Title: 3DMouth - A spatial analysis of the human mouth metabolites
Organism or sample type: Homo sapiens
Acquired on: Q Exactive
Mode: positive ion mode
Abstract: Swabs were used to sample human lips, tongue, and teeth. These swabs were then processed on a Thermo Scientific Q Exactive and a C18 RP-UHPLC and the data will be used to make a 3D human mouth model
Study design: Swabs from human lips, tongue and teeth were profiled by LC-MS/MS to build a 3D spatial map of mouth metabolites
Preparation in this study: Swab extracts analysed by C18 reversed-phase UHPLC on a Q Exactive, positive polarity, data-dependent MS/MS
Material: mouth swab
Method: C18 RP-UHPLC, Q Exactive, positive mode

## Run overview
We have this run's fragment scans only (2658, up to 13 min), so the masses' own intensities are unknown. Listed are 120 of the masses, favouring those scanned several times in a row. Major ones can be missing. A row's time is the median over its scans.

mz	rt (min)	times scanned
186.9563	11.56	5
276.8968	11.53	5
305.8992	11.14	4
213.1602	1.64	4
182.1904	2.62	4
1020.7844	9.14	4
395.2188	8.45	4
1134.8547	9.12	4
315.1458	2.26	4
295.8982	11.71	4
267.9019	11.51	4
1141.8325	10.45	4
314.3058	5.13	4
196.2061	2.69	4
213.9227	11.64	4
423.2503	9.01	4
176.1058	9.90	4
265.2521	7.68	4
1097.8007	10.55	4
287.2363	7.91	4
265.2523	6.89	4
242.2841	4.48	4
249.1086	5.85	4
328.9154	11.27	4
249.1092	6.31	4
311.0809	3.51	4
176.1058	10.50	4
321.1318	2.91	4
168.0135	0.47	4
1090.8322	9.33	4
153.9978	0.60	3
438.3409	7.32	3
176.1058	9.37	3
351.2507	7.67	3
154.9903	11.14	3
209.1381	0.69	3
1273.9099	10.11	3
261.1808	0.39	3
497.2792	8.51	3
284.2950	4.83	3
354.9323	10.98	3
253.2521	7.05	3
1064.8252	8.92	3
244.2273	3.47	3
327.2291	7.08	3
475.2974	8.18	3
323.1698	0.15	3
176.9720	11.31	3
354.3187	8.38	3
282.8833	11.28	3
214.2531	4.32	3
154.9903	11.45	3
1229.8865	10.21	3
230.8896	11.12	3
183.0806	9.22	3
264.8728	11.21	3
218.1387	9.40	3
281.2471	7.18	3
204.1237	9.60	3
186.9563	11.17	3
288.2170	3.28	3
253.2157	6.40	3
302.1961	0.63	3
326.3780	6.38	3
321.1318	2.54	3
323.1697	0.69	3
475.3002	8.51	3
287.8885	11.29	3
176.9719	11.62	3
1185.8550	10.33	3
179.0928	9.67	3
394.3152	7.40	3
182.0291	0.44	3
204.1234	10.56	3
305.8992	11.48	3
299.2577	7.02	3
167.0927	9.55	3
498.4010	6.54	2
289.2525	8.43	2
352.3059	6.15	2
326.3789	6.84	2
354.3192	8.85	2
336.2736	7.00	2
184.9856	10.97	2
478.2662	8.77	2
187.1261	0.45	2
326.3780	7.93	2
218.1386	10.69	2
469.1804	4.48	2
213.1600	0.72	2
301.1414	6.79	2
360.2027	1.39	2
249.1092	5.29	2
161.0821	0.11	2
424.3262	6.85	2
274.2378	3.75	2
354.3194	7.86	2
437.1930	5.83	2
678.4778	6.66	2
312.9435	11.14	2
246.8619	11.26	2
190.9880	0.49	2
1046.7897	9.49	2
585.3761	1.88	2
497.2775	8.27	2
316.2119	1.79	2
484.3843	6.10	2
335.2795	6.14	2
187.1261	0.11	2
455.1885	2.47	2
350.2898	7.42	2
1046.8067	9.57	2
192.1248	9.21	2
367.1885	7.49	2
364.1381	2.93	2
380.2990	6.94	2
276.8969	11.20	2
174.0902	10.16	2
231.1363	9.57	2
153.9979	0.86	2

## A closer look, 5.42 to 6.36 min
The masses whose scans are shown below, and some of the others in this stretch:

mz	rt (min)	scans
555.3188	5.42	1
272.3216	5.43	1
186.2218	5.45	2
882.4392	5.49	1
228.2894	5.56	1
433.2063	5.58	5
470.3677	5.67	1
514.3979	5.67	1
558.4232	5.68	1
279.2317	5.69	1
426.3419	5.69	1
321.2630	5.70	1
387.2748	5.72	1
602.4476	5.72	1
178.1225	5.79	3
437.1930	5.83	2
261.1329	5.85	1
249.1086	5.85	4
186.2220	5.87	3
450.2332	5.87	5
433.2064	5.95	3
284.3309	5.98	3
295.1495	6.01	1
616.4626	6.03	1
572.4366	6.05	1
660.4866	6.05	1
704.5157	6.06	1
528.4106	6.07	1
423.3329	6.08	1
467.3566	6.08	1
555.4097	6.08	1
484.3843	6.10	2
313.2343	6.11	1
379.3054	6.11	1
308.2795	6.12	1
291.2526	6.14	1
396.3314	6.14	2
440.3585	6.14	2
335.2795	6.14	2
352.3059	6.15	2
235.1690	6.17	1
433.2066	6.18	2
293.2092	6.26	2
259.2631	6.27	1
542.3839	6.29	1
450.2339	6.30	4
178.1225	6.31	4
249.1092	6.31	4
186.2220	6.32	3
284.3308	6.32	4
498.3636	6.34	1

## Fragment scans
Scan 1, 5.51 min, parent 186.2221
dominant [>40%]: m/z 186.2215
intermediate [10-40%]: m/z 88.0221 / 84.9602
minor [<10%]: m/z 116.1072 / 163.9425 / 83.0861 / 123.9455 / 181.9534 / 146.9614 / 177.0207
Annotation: Ion formula probably C12H28N+. Possibly formed in the source.

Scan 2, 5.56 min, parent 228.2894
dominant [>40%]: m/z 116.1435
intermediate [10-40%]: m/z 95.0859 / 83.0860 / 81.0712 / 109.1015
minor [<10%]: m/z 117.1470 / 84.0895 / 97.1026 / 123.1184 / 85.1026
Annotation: No confident formula. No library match.

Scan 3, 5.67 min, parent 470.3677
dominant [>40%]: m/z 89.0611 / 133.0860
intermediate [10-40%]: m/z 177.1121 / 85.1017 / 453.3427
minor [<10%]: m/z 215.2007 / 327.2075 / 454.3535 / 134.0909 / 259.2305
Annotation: [M+NH4]+ of C23H48O8; best candidate, uncertain: CCCCCCCCCOCCOCCOCCOCCOCCOCCOCCO. Likely class: Organooxygen compounds.
Peak formulas, by exact mass:
453.3427: C23H49O8+
215.2007: C13H27O2+
177.1121: C8H17O4+
133.0860: C6H13O3+
89.0611: C4H9O2+
85.1017: C6H13+
Structure candidates for C23H48O8 [M+NH4]+, most likely first:
CCCCCCCCCOCCOCCOCCOCCOCCOCCOCCO: 0.62
other: 0.38

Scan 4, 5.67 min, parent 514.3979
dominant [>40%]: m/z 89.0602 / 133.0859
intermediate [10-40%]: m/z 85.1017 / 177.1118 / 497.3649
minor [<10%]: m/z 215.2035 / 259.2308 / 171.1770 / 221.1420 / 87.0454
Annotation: [M+NH4]+ of C25H52O9; best candidate, uncertain: CCCCCCCCCOCCOCCOCCOCCOCCOCCOCCOCCO. Likely class: Organooxygen compounds.
Peak formulas, by exact mass:
177.1118: C8H17O4+
133.0859: C6H13O3+
89.0602: C4H9O2+
87.0454: C4H7O2+
85.1017: C6H13+
Structure candidates for C25H52O9 [M+NH4]+, most likely first:
CCCCCCCCCOCCOCCOCCOCCOCCOCCOCCOCCO: 0.65
other: 0.35

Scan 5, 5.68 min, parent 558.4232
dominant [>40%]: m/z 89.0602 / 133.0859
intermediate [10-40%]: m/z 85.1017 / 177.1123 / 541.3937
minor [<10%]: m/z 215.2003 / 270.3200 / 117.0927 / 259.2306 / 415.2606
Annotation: [M+NH4]+ of C27H56O10; best candidate, uncertain: CCCCCCCCCOCCOCCOCCOCCOCCOCCOCCOCCOCCO. Likely class: Organooxygen compounds.
Peak formulas, by exact mass:
541.3937: C27H57O10+
215.2003: C13H27O2+
177.1123: C8H17O4+
133.0859: C6H13O3+
117.0927: C6H13O2+
89.0602: C4H9O2+
85.1017: C6H13+
Structure candidates for C27H56O10 [M+NH4]+, most likely first:
CCCCCCCCCOCCOCCOCCOCCOCCOCCOCCOCCOCCO: 0.69
other: 0.31

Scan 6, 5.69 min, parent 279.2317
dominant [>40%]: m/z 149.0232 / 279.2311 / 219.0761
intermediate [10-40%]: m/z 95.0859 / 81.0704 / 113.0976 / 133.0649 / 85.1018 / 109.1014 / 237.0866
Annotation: The ion is C18H31O2+. Likely class: Fatty Acyls.
Peak formulas, by exact mass:
279.2311: C18H31O2+ (precursor)
133.0649: C9H9O+
113.0976: C7H13O+
109.1014: C8H13+
95.0859: C7H11+
85.1018: C6H13+
81.0704: C6H9+

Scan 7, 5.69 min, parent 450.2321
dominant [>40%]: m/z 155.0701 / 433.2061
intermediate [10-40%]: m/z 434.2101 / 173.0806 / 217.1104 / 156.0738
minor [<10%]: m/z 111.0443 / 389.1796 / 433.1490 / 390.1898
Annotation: Likely 1,4,7,14,17,20-hexaoxacyclohexacosane-8,13,21,26-tetrone, O=C1CCCCC(=O)OCCOCCOC(=O)CCCCC(=O)OCCOCCO1 (C20H32O10, [M+NH4]+). Likely class: Carboxylic acids and derivatives.
Peak formulas, by exact mass:
433.2061: C20H33O10+
389.1796: C18H29O9+
173.0806: C8H13O4+
155.0701: C8H11O3+
111.0443: C6H7O2+
Structure candidates for C20H32O10 [M+NH4]+, most likely first:
1,4,7,14,17,20-hexaoxacyclohexacosane-8,13,21,26-tetrone, O=C1CCCCC(=O)OCCOCCOC(=O)CCCCC(=O)OCCOCCO1: 0.74
other: 0.26

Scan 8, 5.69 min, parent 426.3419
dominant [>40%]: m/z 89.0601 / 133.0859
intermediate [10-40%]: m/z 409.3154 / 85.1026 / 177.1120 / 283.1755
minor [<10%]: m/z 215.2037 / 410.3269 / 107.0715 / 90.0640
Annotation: [M+NH4]+ of C21H44O7; best candidate, uncertain: CCCCCCCCCOCCOCCOCCOCCOCCOCCO. Likely class: Organooxygen compounds.
Peak formulas, by exact mass:
409.3154: C21H45O7+
283.1755: C12H27O7+
177.1120: C8H17O4+
133.0859: C6H13O3+
107.0715: C4H11O3+
89.0601: C4H9O2+
85.1026: C6H13+
Structure candidates for C21H44O7 [M+NH4]+, most likely first:
CCCCCCCCCOCCOCCOCCOCCOCCOCCO: 0.65
other: 0.35

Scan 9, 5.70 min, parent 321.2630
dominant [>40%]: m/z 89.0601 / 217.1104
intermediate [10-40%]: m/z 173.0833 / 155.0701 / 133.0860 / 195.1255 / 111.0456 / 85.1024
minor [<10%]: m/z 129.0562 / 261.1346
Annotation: [M+H]+ of C17H36O5; best candidate, uncertain: 2-[2-[2-(2-nonoxyethoxy)ethoxy]ethoxy]ethanol, CCCCCCCCCOCCOCCOCCOCCO. Likely class: Organooxygen compounds.
Peak formulas, by exact mass:
129.0562: C6H9O3+
111.0456: C6H7O2+
85.1024: C6H13+
Structure candidates for C17H36O5 [M+H]+, most likely first:
2-[2-[2-(2-nonoxyethoxy)ethoxy]ethoxy]ethanol, CCCCCCCCCOCCOCCOCCOCCO: 0.53
2-[2-[2-[2-(3-methyloctoxy)ethoxy]ethoxy]ethoxy]ethanol, CCCCCC(C)CCOCCOCCOCCOCCO: 0.04
other: 0.43

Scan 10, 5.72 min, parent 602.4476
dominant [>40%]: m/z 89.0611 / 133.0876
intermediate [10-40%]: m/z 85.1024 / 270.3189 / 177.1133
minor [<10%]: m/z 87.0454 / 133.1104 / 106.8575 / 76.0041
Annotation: Ion C29H64NO11+, likely [M+NH4]+ of C29H60O11; structure open. Likely class: Organooxygen compounds. A better scan would help confirm this.
Peak formulas, by exact mass:
270.3189: C18H40N+
177.1133: C8H17O4+
133.0876: C6H13O3+
89.0611: C4H9O2+
87.0454: C4H7O2+
85.1024: C6H13+
Structure candidates for C29H60O11 [M+NH4]+, most likely first:
CCCCCCCCCOCCOCCOCCOCCOCCOCCOCCOCCOCCOCCO: 0.17
CCCCCCCC(C)OCCOCCOCCOCCOCCOCCOCCOCCOCCOCCO (in silico): 0.03
other: 0.80

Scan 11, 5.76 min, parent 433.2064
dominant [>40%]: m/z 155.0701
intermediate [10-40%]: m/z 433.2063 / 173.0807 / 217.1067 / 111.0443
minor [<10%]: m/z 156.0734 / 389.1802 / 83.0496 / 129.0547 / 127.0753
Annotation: [M+H]+ of C20H32O10; best candidate, uncertain: 1,4,7,14,17,20-hexaoxacyclohexacosane-8,13,21,26-tetrone, O=C1CCCCC(=O)OCCOCCOC(=O)CCCCC(=O)OCCOCCO1. Likely class: Carboxylic acids and derivatives.
Peak formulas, by exact mass:
433.2063: C20H33O10+ (precursor)
389.1802: C18H29O9+
217.1067: C10H17O5+
173.0807: C8H13O4+
155.0701: C8H11O3+
129.0547: C6H9O3+
127.0753: C7H11O2+
111.0443: C6H7O2+
83.0496: C5H7O+
Structure candidates for C20H32O10 [M+H]+, most likely first:
1,4,7,14,17,20-hexaoxacyclohexacosane-8,13,21,26-tetrone, O=C1CCCCC(=O)OCCOCCOC(=O)CCCCC(=O)OCCOCCO1: 0.67
other: 0.33

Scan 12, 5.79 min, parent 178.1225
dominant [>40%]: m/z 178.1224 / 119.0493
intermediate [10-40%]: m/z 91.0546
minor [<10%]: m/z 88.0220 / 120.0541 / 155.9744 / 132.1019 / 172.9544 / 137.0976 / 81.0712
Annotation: The ion is C11H16NO+. A better scan would help confirm this.
Peak formulas, by exact mass:
178.1224: C11H16NO+ (precursor)
137.0976: C9H13O+
119.0493: C8H7O+
91.0546: C7H7+

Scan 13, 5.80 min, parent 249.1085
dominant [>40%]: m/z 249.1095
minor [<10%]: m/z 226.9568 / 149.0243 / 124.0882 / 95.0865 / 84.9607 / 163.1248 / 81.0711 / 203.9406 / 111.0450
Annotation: Ion formula probably C12H18NaO4+. A better scan would help confirm this.

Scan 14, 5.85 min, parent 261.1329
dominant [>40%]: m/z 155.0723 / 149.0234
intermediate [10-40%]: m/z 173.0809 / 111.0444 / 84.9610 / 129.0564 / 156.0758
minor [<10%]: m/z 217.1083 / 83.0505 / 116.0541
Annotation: Probably not a sample metabolite as such: magnesium adduct ion, MgC12H19N3O2+.

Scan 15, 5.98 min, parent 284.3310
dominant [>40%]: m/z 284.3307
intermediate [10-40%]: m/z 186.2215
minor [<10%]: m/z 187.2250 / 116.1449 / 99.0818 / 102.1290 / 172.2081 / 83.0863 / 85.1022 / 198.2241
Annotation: Ion formula probably C19H42N+.
Peak formulas, by exact mass:
284.3307: C19H42N+ (precursor)
186.2215: C12H28N+
172.2081: C11H26N+
116.1449: C7H18N+
102.1290: C6H16N+
83.0863: C6H11+

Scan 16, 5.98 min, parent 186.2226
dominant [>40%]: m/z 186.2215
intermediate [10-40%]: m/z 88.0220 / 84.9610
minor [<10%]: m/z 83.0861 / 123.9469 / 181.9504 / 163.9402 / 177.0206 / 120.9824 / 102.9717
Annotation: The ion is C12H28N+. Possibly formed in the source.

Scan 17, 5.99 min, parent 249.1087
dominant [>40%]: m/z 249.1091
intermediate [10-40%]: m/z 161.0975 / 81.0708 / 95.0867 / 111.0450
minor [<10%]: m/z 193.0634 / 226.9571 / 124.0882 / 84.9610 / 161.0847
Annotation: Ion formula probably C12H18NaO4+. A better scan would help confirm this.
Peak formulas, by exact mass:
249.1091: C12H18NaO4+ (precursor)
161.0975: C11H13O+
111.0450: C6H7O2+
95.0867: C7H11+
81.0708: C6H9+

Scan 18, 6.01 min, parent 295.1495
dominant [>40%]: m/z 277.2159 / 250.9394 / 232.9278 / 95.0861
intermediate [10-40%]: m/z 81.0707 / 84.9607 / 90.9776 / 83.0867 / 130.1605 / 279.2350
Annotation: Small ions: 130.1605 C8H20N+, 95.0861 C7H11+, 83.0867 C6H11+, 81.0707 C6H9+. No confident formula. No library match.

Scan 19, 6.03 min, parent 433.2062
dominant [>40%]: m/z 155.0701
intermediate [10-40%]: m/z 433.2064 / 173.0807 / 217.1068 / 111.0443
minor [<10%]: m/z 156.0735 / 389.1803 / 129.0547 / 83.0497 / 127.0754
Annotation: [M+H]+ of C20H32O10; best candidate, uncertain: 1,4,7,14,17,20-hexaoxacyclohexacosane-8,13,21,26-tetrone, O=C1CCCCC(=O)OCCOCCOC(=O)CCCCC(=O)OCCOCCO1. Likely class: Carboxylic acids and derivatives.
Peak formulas, by exact mass:
433.2064: C20H33O10+ (precursor)
389.1803: C18H29O9+
217.1068: C10H17O5+
173.0807: C8H13O4+
155.0701: C8H11O3+
129.0547: C6H9O3+
127.0754: C7H11O2+
111.0443: C6H7O2+
83.0497: C5H7O+
Structure candidates for C20H32O10 [M+H]+, most likely first:
1,4,7,14,17,20-hexaoxacyclohexacosane-8,13,21,26-tetrone, O=C1CCCCC(=O)OCCOCCOC(=O)CCCCC(=O)OCCOCCO1: 0.67
other: 0.33

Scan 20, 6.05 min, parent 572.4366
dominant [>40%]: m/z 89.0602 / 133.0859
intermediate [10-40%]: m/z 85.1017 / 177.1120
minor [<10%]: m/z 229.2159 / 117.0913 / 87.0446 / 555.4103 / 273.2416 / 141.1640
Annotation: Tentatively CCCCCCCCCCOCCOCCOCCOCCOCCOCCOCCOCCOCCO or a related isomer (C28H58O10, [M+NH4]+). Likely class: Organooxygen compounds.
Peak formulas, by exact mass:
555.4103: C28H59O10+
273.2416: C16H33O3+
229.2159: C14H29O2+
177.1120: C8H17O4+
141.1640: C10H21+
133.0859: C6H13O3+
117.0913: C6H13O2+
89.0602: C4H9O2+
87.0446: C4H7O2+
85.1017: C6H13+

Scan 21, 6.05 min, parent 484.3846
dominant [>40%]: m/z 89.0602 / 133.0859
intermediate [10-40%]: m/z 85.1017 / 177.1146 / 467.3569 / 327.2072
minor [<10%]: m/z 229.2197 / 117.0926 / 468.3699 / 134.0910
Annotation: Tentatively CCCCCCCCCCOCCOCCOCCOCCOCCOCCOCCO or a related isomer (C24H50O8, [M+NH4]+). Likely class: Organooxygen compounds.
Peak formulas, by exact mass:
467.3569: C24H51O8+
133.0859: C6H13O3+
117.0926: C6H13O2+
89.0602: C4H9O2+
85.1017: C6H13+

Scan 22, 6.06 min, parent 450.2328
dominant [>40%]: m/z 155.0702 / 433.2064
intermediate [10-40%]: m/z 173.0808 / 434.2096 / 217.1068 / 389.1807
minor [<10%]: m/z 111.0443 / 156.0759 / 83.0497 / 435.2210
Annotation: Likely 1,4,7,14,17,20-hexaoxacyclohexacosane-8,13,21,26-tetrone, O=C1CCCCC(=O)OCCOCCOC(=O)CCCCC(=O)OCCOCCO1 (C20H32O10, [M+NH4]+). Likely class: Carboxylic acids and derivatives.
Peak formulas, by exact mass:
433.2064: C20H33O10+
389.1807: C18H29O9+
217.1068: C10H17O5+
173.0808: C8H13O4+
155.0702: C8H11O3+
111.0443: C6H7O2+
83.0497: C5H7O+
Structure candidates for C20H32O10 [M+NH4]+, most likely first:
1,4,7,14,17,20-hexaoxacyclohexacosane-8,13,21,26-tetrone, O=C1CCCCC(=O)OCCOCCOC(=O)CCCCC(=O)OCCOCCO1: 0.74
other: 0.26

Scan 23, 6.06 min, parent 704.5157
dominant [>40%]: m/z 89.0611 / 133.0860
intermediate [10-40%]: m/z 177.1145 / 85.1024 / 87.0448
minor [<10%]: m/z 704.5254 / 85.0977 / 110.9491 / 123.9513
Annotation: Ion formula probably C34H74NO13+. Likely class: Organooxygen compounds.
Peak formulas, by exact mass:
704.5254: C34H74NO13+ (precursor)
133.0860: C6H13O3+
89.0611: C4H9O2+
87.0448: C4H7O2+
85.1024: C6H13+

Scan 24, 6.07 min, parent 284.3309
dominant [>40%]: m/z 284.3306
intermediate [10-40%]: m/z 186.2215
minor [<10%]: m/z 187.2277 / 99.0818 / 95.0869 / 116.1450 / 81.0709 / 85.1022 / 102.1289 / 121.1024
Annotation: Ion formula probably C19H42N+.
Peak formulas, by exact mass:
284.3306: C19H42N+ (precursor)
186.2215: C12H28N+
116.1450: C7H18N+
85.1022: C6H13+

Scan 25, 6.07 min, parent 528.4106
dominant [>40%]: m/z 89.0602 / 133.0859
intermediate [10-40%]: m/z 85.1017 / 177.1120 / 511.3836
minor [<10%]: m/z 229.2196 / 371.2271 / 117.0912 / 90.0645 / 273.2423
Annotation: Tentatively CCCCCCCCCCOCCOCCOCCOCCOCCOCCOCCOCCO or a related isomer (C26H54O9, [M+NH4]+). Likely class: Organooxygen compounds.
Peak formulas, by exact mass:
511.3836: C26H55O9+
371.2271: C16H35O9+
273.2423: C16H33O3+
177.1120: C8H17O4+
133.0859: C6H13O3+
117.0912: C6H13O2+
89.0602: C4H9O2+
85.1017: C6H13+

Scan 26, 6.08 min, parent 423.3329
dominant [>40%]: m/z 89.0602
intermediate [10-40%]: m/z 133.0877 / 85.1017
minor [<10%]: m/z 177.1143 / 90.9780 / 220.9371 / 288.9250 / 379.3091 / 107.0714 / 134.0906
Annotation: Tentatively CCCCCCCCCCOCCOCCOCCOCCOCCOCCO or a related isomer (C22H46O7, [M+H]+). Likely class: Organooxygen compounds.
Peak formulas, by exact mass:
177.1143: C8H17O4+
133.0877: C6H13O3+
89.0602: C4H9O2+
85.1017: C6H13+

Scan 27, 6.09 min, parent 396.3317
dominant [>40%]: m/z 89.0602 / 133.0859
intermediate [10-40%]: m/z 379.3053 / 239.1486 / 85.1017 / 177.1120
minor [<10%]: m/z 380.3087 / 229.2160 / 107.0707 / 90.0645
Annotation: Tentatively 2-[2-[2-[2-(2-decoxyethoxy)ethoxy]ethoxy]ethoxy]ethanol, CCCCCCCCCCOCCOCCOCCOCCOCCO or a related isomer (C20H42O6, [M+NH4]+). Likely class: Organooxygen compounds.
Peak formulas, by exact mass:
379.3053: C20H43O6+
239.1486: C10H23O6+
177.1120: C8H17O4+
133.0859: C6H13O3+
107.0707: C4H11O3+
89.0602: C4H9O2+
85.1017: C6H13+

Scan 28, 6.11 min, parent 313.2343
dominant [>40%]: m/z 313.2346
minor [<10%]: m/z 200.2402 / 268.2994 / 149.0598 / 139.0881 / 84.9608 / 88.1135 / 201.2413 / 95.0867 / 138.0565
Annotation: The ion is C16H34NaO4+. This ion alone may not settle the call.

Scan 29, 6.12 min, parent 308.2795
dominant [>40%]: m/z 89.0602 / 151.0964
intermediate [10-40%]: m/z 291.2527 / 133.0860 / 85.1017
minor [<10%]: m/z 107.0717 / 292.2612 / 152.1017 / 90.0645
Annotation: Tentatively 2-[2-(2-decoxyethoxy)ethoxy]ethanol, CCCCCCCCCCOCCOCCOCCO or a related isomer (C16H34O4, [M+NH4]+). Likely class: Organooxygen compounds.
Peak formulas, by exact mass:
291.2527: C16H35O4+
151.0964: C6H15O4+
107.0717: C4H11O3+
85.1017: C6H13+

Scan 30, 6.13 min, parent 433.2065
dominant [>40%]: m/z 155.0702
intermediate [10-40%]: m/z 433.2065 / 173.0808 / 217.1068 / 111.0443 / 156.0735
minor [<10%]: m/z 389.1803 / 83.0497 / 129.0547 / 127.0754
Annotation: [M+H]+ of C20H32O10; best candidate, uncertain: 1,4,7,14,17,20-hexaoxacyclohexacosane-8,13,21,26-tetrone, O=C1CCCCC(=O)OCCOCCOC(=O)CCCCC(=O)OCCOCCO1. Likely class: Carboxylic acids and derivatives.
Peak formulas, by exact mass:
433.2065: C20H33O10+ (precursor)
389.1803: C18H29O9+
217.1068: C10H17O5+
173.0808: C8H13O4+
155.0702: C8H11O3+
129.0547: C6H9O3+
127.0754: C7H11O2+
111.0443: C6H7O2+
83.0497: C5H7O+
Structure candidates for C20H32O10 [M+H]+, most likely first:
1,4,7,14,17,20-hexaoxacyclohexacosane-8,13,21,26-tetrone, O=C1CCCCC(=O)OCCOCCOC(=O)CCCCC(=O)OCCOCCO1: 0.67
other: 0.33

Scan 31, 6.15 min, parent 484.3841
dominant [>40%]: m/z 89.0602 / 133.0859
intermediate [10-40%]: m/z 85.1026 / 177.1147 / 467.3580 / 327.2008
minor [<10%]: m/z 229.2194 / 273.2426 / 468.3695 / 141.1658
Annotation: Tentatively CCCCCCCCCCOCCOCCOCCOCCOCCOCCOCCO or a related isomer (C24H50O8, [M+NH4]+). Likely class: Organooxygen compounds.
Peak formulas, by exact mass:
467.3580: C24H51O8+
327.2008: C14H31O8+
133.0859: C6H13O3+
89.0602: C4H9O2+
85.1026: C6H13+

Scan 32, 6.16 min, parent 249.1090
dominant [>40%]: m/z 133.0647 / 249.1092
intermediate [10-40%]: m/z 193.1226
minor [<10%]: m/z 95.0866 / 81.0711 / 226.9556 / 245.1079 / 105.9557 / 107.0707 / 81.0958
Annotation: Ion formula probably C12H18NaO4+. A better scan would help confirm this.
Peak formulas, by exact mass:
249.1092: C12H18NaO4+ (precursor)
133.0647: C9H9O+
107.0707: C4H11O3+
95.0866: C7H11+
81.0711: C6H9+

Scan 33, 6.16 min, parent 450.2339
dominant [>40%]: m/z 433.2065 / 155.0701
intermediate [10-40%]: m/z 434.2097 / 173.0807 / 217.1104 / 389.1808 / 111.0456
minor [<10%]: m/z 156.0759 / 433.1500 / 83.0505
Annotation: Likely 1,4,7,14,17,20-hexaoxacyclohexacosane-8,13,21,26-tetrone, O=C1CCCCC(=O)OCCOCCOC(=O)CCCCC(=O)OCCOCCO1 (C20H32O10, [M+NH4]+). Likely class: Carboxylic acids and derivatives.
Peak formulas, by exact mass:
433.2065: C20H33O10+
389.1808: C18H29O9+
173.0807: C8H13O4+
155.0701: C8H11O3+
111.0456: C6H7O2+
Structure candidates for C20H32O10 [M+NH4]+, most likely first:
1,4,7,14,17,20-hexaoxacyclohexacosane-8,13,21,26-tetrone, O=C1CCCCC(=O)OCCOCCOC(=O)CCCCC(=O)OCCOCCO1: 0.74
other: 0.26

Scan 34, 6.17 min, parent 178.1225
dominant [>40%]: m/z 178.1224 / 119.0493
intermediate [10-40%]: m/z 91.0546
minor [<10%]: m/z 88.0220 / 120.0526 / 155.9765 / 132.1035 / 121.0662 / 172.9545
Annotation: The ion is C11H16NO+. A better scan would help confirm this.
Peak formulas, by exact mass:
178.1224: C11H16NO+ (precursor)
121.0662: C8H9O+
119.0493: C8H7O+
91.0546: C7H7+

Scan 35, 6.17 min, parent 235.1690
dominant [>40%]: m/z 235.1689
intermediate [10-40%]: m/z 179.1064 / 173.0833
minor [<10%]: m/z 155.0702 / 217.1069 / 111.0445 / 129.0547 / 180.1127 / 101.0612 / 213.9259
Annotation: Ion formula probably C15H23O2+.

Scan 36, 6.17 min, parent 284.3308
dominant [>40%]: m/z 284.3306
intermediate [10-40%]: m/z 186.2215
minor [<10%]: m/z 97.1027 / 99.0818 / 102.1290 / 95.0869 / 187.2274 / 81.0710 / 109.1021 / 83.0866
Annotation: Ion formula probably C19H42N+.
Peak formulas, by exact mass:
284.3306: C19H42N+ (precursor)
186.2215: C12H28N+
102.1290: C6H16N+
97.1027: C7H13+
83.0866: C6H11+

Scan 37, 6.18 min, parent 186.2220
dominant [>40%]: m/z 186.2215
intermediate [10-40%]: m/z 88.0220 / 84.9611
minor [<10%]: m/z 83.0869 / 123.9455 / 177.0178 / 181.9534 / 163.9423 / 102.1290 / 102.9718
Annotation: The ion is C12H28N+. Possibly formed in the source.

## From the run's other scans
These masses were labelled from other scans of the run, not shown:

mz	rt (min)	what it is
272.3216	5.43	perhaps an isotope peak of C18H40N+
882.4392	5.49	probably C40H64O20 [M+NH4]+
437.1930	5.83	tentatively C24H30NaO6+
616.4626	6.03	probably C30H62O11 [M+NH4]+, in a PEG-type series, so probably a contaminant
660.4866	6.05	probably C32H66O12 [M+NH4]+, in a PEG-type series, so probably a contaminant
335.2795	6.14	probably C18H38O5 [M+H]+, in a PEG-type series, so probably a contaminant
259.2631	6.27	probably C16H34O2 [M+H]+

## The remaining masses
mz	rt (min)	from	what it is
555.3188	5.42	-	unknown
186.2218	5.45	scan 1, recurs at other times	tentatively C12H28N+ (perhaps background, or a peak's tail)
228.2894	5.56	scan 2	unknown
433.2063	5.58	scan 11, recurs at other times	tentatively 1,4,7,14,17,20-hexaoxacyclohexacosane-8,13,21,26-tetrone, C20H32O10 [M+H]+, usually a lab contaminant (perhaps background, or a peak's tail)
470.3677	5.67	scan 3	tentatively CCCCCCCCCOCCOCCOCCOCCOCCOCCOCCO, C23H48O8 [M+NH4]+, usually a lab contaminant
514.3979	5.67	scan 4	tentatively CCCCCCCCCOCCOCCOCCOCCOCCOCCOCCOCCO, C25H52O9 [M+NH4]+, usually a lab contaminant
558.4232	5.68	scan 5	tentatively CCCCCCCCCOCCOCCOCCOCCOCCOCCOCCOCCOCCO, C27H56O10 [M+NH4]+, usually a lab contaminant
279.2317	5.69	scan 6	C18H31O2+
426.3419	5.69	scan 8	tentatively CCCCCCCCCOCCOCCOCCOCCOCCOCCO, C21H44O7 [M+NH4]+, usually a lab contaminant
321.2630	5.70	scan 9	tentatively 2-[2-[2-(2-nonoxyethoxy)ethoxy]ethoxy]ethanol, C17H36O5 [M+H]+, usually a lab contaminant
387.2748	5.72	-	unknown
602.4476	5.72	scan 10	probably C29H60O11 [M+NH4]+
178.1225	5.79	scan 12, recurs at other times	probably C11H16NO+ (perhaps background, or a peak's tail)
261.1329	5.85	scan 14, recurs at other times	probably a magnesium adduct ion (perhaps background, or a peak's tail)
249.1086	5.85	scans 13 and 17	tentatively C12H18NaO4+
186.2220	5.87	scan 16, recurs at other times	probably C12H28N+ (perhaps background, or a peak's tail)
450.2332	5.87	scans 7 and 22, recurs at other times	likely 1,4,7,14,17,20-hexaoxacyclohexacosane-8,13,21,26-tetrone, C20H32O10 [M+NH4]+, usually a lab contaminant (perhaps background, or a peak's tail)
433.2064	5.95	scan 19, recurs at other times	tentatively 1,4,7,14,17,20-hexaoxacyclohexacosane-8,13,21,26-tetrone, C20H32O10 [M+H]+, usually a lab contaminant (perhaps background, or a peak's tail)
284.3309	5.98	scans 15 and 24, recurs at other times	tentatively C19H42N+ (perhaps background, or a peak's tail)
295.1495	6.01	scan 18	unknown
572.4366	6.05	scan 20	tentatively CCCCCCCCCCOCCOCCOCCOCCOCCOCCOCCOCCOCCO or an isomer, C28H58O10 [M+NH4]+, usually a lab contaminant
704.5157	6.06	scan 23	tentatively C34H74NO13+, in a PEG-type series, so probably a contaminant
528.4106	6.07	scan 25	tentatively CCCCCCCCCCOCCOCCOCCOCCOCCOCCOCCOCCO or an isomer, C26H54O9 [M+NH4]+, usually a lab contaminant
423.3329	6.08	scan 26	tentatively CCCCCCCCCCOCCOCCOCCOCCOCCOCCO or an isomer, C22H46O7 [M+H]+, usually a lab contaminant
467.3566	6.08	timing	probably [M+H]+ of the molecule that gives 484.3843 (tentatively CCCCCCCCCCOCCOCCOCCOCCOCCOCCOCCO or an isomer), usually a lab contaminant
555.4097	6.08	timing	probably [M+H]+ of the molecule that gives 572.4366 (tentatively CCCCCCCCCCOCCOCCOCCOCCOCCOCCOCCOCCOCCO or an isomer), usually a lab contaminant
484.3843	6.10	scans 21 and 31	tentatively CCCCCCCCCCOCCOCCOCCOCCOCCOCCOCCO or an isomer, C24H50O8 [M+NH4]+, usually a lab contaminant
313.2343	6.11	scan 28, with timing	probably [M+Na]+ of the molecule that gives 308.2795 (tentatively 2-[2-(2-decoxyethoxy)ethoxy]ethanol or an isomer), usually a lab contaminant
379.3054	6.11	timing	probably [M+H]+ of the molecule that gives 396.3314 (C20H42O6), usually a lab contaminant
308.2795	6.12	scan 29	tentatively 2-[2-(2-decoxyethoxy)ethoxy]ethanol or an isomer, C16H34O4 [M+NH4]+, usually a lab contaminant
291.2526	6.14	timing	probably [M+H]+ of the molecule that gives 308.2795 (tentatively 2-[2-(2-decoxyethoxy)ethoxy]ethanol or an isomer), usually a lab contaminant
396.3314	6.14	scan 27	tentatively 2-[2-[2-[2-(2-decoxyethoxy)ethoxy]ethoxy]ethoxy]ethanol or an isomer, C20H42O6 [M+NH4]+, usually a lab contaminant
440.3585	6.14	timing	probably [M+NH4]+ of the molecule that gives 423.3329 (tentatively CCCCCCCCCCOCCOCCOCCOCCOCCOCCO or an isomer), usually a lab contaminant
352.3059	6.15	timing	probably [M+NH4]+ of the molecule that gives 335.2795 (C18H38O5), in a PEG-type series, so probably a contaminant
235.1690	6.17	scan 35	tentatively C15H23O2+
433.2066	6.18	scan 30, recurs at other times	tentatively 1,4,7,14,17,20-hexaoxacyclohexacosane-8,13,21,26-tetrone, C20H32O10 [M+H]+, usually a lab contaminant (perhaps background, or a peak's tail)
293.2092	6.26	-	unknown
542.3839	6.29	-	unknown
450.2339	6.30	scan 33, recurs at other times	likely 1,4,7,14,17,20-hexaoxacyclohexacosane-8,13,21,26-tetrone, C20H32O10 [M+NH4]+, usually a lab contaminant (perhaps background, or a peak's tail)
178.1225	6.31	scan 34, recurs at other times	probably C11H16NO+ (perhaps background, or a peak's tail)
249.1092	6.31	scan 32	tentatively C12H18NaO4+
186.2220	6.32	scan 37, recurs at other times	probably C12H28N+ (perhaps background, or a peak's tail)
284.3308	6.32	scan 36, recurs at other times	tentatively C19H42N+ (perhaps background, or a peak's tail)
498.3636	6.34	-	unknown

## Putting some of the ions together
- At 6.05 min, 2 masses probably come from one molecule, tentatively CCCCCCCCCCOCCOCCOCCOCCOCCOCCOCCOCCOCCO or an isomer (C28H58O10), usually a lab contaminant: 572.4366 [M+NH4]+ and 555.4097 [M+H]+.
- At 6.08 min, 2 masses probably come from one molecule, tentatively CCCCCCCCCCOCCOCCOCCOCCOCCOCCO or an isomer (C22H46O7), usually a lab contaminant: 423.3329 [M+H]+ and 440.3585 [M+NH4]+.
- At 6.10 min, 2 masses probably come from one molecule, tentatively CCCCCCCCCCOCCOCCOCCOCCOCCOCCOCCO or an isomer (C24H50O8), usually a lab contaminant: 484.3843 [M+NH4]+ and 467.3566 [M+H]+.
- At 6.12 min, 3 masses probably come from one molecule, tentatively 2-[2-(2-decoxyethoxy)ethoxy]ethanol or an isomer (C16H34O4), usually a lab contaminant: 308.2795 [M+NH4]+, 291.2526 [M+H]+ and 313.2343 [M+Na]+.
- At 6.14 min, 2 masses probably come from one molecule, tentatively 2-[2-[2-[2-(2-decoxyethoxy)ethoxy]ethoxy]ethoxy]ethanol or an isomer (C20H42O6), usually a lab contaminant: 396.3314 [M+NH4]+ and 379.3054 [M+H]+.
- At 6.14 min, 2 masses probably come from one molecule, C18H38O5, in a PEG-type series, so probably a contaminant: 335.2795 [M+H]+ and 352.3059 [M+NH4]+.